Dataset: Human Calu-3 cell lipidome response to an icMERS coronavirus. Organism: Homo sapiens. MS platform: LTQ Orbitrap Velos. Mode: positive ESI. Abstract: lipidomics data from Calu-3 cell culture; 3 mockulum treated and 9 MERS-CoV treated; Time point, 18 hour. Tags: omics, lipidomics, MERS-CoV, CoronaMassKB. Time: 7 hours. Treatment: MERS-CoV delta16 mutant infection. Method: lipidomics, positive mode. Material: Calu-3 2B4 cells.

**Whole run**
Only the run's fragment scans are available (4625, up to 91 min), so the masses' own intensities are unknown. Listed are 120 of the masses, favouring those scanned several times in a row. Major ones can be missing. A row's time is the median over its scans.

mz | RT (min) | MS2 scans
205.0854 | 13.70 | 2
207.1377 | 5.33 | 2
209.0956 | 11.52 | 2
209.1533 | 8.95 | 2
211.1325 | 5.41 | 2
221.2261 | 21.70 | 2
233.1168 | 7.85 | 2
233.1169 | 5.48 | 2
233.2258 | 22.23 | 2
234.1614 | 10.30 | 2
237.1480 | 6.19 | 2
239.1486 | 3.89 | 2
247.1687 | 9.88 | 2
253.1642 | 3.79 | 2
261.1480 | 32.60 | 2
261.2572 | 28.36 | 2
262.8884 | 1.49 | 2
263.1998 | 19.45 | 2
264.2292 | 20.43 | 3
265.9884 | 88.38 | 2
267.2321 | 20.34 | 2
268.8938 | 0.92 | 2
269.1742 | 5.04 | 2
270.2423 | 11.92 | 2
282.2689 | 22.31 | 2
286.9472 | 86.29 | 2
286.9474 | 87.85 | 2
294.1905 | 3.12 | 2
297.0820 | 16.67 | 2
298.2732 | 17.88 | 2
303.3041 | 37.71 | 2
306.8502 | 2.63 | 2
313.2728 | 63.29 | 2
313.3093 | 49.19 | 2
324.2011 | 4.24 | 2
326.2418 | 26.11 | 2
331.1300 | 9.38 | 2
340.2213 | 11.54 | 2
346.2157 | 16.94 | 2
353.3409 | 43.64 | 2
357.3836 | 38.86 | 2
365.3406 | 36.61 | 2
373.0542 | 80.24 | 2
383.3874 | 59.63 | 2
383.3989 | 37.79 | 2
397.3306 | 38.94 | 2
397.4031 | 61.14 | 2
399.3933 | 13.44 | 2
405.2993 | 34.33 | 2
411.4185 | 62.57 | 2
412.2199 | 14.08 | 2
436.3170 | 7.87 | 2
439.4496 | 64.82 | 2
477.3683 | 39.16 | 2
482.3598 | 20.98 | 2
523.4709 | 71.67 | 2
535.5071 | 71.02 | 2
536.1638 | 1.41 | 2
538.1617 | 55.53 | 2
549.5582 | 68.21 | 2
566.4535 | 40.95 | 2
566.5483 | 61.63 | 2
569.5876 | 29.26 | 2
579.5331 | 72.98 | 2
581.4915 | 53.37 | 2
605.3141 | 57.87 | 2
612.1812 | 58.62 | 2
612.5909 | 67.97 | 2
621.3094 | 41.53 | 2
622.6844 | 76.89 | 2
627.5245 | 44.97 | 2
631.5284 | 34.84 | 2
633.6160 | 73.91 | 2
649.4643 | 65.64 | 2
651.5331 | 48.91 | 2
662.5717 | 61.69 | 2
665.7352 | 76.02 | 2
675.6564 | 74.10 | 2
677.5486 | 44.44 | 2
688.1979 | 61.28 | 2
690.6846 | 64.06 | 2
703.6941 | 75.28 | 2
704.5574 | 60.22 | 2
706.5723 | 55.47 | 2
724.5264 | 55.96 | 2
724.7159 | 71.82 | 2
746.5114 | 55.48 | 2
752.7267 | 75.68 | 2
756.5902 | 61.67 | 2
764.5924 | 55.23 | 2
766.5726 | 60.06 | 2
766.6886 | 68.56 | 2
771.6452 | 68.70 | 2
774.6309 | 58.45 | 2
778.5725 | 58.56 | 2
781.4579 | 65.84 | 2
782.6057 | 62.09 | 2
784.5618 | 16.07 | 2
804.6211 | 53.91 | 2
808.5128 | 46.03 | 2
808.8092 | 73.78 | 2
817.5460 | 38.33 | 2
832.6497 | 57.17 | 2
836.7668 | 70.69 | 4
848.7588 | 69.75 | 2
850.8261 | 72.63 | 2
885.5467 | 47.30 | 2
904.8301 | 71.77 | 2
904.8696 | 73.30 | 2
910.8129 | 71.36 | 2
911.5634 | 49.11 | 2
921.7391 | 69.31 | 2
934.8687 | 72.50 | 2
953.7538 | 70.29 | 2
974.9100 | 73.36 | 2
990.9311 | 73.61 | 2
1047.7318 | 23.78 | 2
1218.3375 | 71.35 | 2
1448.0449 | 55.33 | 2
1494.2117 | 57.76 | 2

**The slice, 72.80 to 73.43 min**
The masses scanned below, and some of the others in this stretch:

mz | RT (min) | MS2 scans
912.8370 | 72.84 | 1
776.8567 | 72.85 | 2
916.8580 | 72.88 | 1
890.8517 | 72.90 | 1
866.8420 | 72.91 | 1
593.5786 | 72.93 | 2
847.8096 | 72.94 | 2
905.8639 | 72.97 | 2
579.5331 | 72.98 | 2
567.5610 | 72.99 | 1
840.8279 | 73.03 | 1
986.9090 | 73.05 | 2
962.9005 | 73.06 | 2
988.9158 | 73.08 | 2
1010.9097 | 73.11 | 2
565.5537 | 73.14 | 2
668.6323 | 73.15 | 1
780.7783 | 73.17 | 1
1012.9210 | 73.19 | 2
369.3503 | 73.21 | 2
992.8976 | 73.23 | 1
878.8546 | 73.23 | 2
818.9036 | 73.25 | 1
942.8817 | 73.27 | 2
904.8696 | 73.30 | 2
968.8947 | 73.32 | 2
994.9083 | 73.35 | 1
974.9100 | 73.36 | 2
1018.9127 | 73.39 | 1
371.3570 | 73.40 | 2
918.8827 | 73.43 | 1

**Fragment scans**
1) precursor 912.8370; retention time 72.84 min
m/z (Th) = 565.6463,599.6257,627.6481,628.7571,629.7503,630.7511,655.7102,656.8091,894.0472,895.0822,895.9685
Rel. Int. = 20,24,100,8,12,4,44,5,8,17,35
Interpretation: Tentative composition C57H111NNaO5+. This ion alone may not settle the call.

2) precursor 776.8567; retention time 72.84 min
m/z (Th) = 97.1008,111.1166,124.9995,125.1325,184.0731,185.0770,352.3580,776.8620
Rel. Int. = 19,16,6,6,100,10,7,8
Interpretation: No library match. No formula scored well. By mass alone: 125.1325 C9H17+, 111.1166 C8H15+, 97.1008 C7H13+.

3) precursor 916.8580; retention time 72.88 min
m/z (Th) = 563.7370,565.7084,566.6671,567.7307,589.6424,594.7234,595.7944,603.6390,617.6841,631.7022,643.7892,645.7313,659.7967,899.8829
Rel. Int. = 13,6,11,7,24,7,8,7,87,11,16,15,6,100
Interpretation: Tentative composition C59H112NO5+. What was isolated is the M+2 isotope of that ion.

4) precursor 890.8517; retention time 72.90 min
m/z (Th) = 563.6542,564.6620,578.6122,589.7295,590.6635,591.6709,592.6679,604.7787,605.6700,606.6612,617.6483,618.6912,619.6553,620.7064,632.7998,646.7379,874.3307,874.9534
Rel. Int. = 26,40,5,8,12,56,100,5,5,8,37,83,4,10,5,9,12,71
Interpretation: Tentative composition C57H112NO5+.

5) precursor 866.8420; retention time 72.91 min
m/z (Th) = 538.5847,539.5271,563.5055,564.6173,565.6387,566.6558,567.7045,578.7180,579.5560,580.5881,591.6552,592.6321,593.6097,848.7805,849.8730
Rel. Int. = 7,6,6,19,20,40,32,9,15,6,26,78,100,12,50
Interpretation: Tentative composition C55H110NO5+. What was isolated is the M+2 isotope of that ion.

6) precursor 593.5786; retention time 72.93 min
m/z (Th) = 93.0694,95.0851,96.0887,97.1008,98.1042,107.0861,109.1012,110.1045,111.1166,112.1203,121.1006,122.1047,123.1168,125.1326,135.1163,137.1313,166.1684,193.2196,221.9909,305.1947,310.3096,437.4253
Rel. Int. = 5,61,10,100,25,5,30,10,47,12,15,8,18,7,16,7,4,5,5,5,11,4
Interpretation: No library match. No formula scored well. By mass alone: 135.1163 C10H15+, 125.1326 C9H17+, 123.1168 C9H15+, 121.1006 C9H13+, 111.1166 C8H15+, 109.1012 C8H13+, 97.1008 C7H13+, 95.0851 C7H11+.

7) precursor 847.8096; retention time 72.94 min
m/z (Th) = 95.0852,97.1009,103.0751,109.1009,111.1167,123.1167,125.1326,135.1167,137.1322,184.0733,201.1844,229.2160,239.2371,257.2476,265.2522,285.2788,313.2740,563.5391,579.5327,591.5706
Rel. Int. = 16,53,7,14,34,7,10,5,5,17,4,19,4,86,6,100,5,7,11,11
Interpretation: Tentative composition C55H107O5+.
Peaks:
591.5706 = C39H75O3+
579.5327 = C37H71O4+
563.5391 = C37H71O3+
313.2740 = C19H37O3+
285.2788 = C18H37O2+
265.2522 = C18H33O+
257.2476 = C16H33O2+
239.2371 = C16H31O+
229.2160 = C14H29O2+
201.1844 = C12H25O2+
137.1322 = C10H17+
135.1167 = C10H15+
125.1326 = C9H17+
123.1167 = C9H15+
111.1167 = C8H15+
109.1009 = C8H13+
103.0751 = C5H11O2+
97.1009 = C7H13+
95.0852 = C7H11+

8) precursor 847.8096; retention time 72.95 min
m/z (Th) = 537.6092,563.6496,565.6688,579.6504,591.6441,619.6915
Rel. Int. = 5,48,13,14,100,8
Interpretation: Tentative composition C55H107O5+.
Peaks:
591.6441 = C41H83O+
563.6496 = C40H83+

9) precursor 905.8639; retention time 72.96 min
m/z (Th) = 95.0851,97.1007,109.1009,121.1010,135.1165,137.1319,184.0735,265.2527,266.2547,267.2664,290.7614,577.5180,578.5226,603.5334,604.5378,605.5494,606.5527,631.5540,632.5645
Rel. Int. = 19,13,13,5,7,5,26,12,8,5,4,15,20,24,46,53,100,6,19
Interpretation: Tentative composition C57H113N2O5+. This ion alone may not settle the call.

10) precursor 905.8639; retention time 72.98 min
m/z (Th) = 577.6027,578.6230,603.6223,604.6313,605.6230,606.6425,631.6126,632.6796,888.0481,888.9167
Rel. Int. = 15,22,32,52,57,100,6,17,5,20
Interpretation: Tentative composition C57H113N2O5+. This scan alone may not settle the call.
Peaks:
631.6126 = C41H79N2O2+
605.6230 = C41H81O2+
578.6230 = C39H80NO+
577.6027 = C38H77N2O+

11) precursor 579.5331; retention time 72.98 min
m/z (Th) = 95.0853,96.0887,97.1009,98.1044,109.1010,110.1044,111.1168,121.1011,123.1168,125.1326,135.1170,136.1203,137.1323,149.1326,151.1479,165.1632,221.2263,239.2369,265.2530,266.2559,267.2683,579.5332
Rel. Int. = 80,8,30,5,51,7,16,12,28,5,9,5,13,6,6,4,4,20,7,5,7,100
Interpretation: Tentative composition C37H71O4+.
Peaks:
579.5332 = C37H71O4+ precursor
267.2683 = C18H35O+
265.2530 = C18H33O+
239.2369 = C16H31O+
221.2263 = C16H29+
165.1632 = C12H21+
151.1479 = C11H19+
149.1326 = C11H17+
137.1323 = C10H17+
135.1170 = C10H15+
125.1326 = C9H17+
123.1168 = C9H15+
121.1011 = C9H13+
111.1168 = C8H15+
109.1010 = C8H13+
97.1009 = C7H13+
95.0853 = C7H11+

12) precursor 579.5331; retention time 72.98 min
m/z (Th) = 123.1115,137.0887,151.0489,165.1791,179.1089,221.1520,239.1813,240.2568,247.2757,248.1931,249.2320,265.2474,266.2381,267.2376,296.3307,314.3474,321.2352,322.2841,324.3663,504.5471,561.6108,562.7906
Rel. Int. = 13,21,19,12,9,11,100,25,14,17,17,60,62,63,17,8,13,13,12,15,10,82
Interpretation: Ion formula C37H71O4+; adduct and structure open. This scan alone may not settle the call.

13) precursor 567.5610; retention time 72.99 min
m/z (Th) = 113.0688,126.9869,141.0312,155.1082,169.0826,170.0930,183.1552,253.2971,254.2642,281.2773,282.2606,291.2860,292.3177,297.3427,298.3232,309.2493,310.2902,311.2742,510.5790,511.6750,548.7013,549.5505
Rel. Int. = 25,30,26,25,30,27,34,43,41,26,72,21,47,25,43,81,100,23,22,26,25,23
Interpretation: Tentative composition C39H71N2+. This scan alone may not settle the call.

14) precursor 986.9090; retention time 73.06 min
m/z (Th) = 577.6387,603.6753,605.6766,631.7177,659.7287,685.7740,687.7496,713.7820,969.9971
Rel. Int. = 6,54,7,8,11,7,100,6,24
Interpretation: Tentative composition C63H120NO6+. This scan alone may not settle the call.

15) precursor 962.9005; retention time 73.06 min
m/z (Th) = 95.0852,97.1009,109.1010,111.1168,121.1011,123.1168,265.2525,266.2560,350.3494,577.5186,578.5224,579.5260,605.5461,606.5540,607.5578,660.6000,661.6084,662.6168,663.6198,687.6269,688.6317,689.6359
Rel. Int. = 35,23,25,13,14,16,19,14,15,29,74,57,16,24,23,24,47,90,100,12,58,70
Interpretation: Tentative composition C61H118NO6+. What was isolated is the M+2 isotope of that ion.

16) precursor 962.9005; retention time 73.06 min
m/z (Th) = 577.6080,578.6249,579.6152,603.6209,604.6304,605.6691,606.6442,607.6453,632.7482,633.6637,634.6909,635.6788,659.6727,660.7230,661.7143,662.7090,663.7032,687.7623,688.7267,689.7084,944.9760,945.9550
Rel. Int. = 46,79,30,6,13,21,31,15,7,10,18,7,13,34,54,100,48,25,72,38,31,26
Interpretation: Tentative composition C61H118NO6+. What was isolated is the M+2 isotope of that ion.

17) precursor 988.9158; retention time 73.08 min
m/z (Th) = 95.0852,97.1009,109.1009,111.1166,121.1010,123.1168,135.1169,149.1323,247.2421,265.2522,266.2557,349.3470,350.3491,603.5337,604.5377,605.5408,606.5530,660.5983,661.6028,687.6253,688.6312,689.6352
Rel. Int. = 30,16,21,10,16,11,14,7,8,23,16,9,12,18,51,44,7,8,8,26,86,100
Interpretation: Tentative composition C63H120NO6+. What was isolated is the M+2 isotope of that ion.

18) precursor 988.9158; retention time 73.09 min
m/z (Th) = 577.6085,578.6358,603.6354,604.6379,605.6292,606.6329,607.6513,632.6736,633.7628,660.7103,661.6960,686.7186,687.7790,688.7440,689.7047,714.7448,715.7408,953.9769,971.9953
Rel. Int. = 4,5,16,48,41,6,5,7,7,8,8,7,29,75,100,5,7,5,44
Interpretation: Tentative composition C63H120NO6+. What was isolated is the M+2 isotope of that ion.

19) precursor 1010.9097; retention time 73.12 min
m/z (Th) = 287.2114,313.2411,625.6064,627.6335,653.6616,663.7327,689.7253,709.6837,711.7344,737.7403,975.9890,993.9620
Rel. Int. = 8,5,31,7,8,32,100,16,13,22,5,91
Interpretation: Tentative composition C65H120NO6+.

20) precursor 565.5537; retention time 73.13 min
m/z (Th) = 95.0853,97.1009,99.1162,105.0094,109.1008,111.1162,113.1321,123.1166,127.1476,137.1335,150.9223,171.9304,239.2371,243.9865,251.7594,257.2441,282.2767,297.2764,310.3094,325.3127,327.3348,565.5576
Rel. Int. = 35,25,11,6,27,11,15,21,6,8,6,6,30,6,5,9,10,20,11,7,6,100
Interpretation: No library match. Formula candidates: C37H73O3+, score 0.78. Top candidate: [M+H]+ of C37H72O3. Under C37H73O3+: fragments: 239.2371 C16H31O+, 127.1476 C9H19+, 123.1166 C9H15+, 113.1321 C8H17+, 111.1162 C8H15+, 109.1008 C8H13+, 99.1162 C7H15+, 97.1009 C7H13+, 95.0853 C7H11+.

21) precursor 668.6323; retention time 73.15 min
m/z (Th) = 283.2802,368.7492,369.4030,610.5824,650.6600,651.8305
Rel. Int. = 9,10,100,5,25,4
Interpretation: Ion formula C45H82NO2+; adduct and structure open. This scan alone may not settle the call. Some main peaks are unassigned, so the spectrum may be mixed.

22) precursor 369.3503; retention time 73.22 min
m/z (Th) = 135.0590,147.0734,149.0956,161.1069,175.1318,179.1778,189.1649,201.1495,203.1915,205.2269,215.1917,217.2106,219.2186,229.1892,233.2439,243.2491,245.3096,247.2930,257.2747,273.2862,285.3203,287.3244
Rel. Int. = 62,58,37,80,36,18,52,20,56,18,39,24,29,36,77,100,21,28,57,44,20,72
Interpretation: Ion formula C27H45+; adduct and structure open. This scan alone may not settle the call. Some main peaks are unassigned, so the spectrum may be mixed.

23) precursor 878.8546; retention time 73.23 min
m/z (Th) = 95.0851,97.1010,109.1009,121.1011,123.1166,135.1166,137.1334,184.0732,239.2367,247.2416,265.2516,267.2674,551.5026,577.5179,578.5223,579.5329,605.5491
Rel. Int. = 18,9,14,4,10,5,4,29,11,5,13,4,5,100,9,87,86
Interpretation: Tentative composition C56H112NO5+. This scan alone may not settle the call. Some main peaks are unassigned, so the spectrum may be mixed.

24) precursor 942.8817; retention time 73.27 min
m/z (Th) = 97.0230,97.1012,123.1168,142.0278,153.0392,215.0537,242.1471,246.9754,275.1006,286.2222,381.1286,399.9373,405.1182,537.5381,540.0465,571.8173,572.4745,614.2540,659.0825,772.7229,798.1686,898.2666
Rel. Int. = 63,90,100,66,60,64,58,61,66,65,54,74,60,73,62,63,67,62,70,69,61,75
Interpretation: Tentative composition C61H116NO5+. This scan alone may not settle the call.

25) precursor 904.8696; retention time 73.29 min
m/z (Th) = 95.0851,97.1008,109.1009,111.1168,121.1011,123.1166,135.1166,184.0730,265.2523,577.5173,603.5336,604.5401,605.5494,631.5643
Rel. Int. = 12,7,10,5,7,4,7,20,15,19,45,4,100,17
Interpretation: Tentative composition C58H114NO5+.
Peaks:
605.5494 = C39H73O4+
577.5173 = C37H69O4+
265.2523 = C18H33O+
135.1166 = C10H15+
123.1166 = C9H15+
121.1011 = C9H13+
111.1168 = C8H15+
109.1009 = C8H13+
97.1008 = C7H13+
95.0851 = C7H11+

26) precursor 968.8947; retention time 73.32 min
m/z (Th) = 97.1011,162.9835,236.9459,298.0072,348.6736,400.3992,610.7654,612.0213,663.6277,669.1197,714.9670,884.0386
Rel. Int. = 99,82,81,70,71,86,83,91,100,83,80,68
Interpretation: Tentative composition C63H118NO5+. This scan alone may not settle the call.

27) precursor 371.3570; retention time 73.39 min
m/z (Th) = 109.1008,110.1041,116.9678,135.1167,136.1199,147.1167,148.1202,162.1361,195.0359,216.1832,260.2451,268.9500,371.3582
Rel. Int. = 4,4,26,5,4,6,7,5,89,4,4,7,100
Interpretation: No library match. No formula scored well. By mass alone: 147.1167 C11H15+, 135.1167 C10H15+.

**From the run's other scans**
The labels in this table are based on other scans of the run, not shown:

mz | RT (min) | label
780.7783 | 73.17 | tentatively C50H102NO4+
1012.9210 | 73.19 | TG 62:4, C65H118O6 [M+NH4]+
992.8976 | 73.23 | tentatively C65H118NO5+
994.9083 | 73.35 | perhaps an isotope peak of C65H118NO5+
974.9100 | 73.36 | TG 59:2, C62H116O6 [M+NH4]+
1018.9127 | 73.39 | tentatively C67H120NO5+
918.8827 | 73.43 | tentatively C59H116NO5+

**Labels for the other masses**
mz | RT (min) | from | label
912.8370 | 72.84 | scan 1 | tentatively C57H111NNaO5+
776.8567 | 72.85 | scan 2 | unassigned
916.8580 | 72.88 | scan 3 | perhaps an isotope peak of C59H112NO5+
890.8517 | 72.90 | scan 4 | tentatively C57H112NO5+
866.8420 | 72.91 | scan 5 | perhaps an isotope peak of C55H110NO5+
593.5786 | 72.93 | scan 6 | unassigned
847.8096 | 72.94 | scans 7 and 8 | tentatively C55H107O5+
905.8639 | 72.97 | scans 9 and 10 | tentatively C57H113N2O5+
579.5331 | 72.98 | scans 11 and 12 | tentatively C37H71O4+
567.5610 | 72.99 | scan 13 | tentatively C39H71N2+
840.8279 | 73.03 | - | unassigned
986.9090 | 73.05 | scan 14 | tentatively C63H120NO6+
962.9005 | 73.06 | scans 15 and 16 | perhaps an isotope peak of C61H118NO6+
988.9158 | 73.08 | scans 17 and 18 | perhaps an isotope peak of C63H120NO6+
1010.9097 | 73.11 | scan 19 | tentatively C65H120NO6+
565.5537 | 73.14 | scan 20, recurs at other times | unassigned (perhaps background, or a peak's tail)
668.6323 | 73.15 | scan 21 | probably C45H82NO2+ (the spectrum may be mixed)
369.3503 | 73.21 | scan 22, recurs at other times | probably C27H45+ (the spectrum may be mixed) (perhaps background, or a peak's tail)
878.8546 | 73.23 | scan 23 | tentatively C56H112NO5+ (the spectrum may be mixed)
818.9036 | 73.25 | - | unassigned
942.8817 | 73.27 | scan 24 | tentatively C61H116NO5+
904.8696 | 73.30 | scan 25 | tentatively C58H114NO5+
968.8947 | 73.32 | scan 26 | tentatively C63H118NO5+
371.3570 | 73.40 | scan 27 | unassigned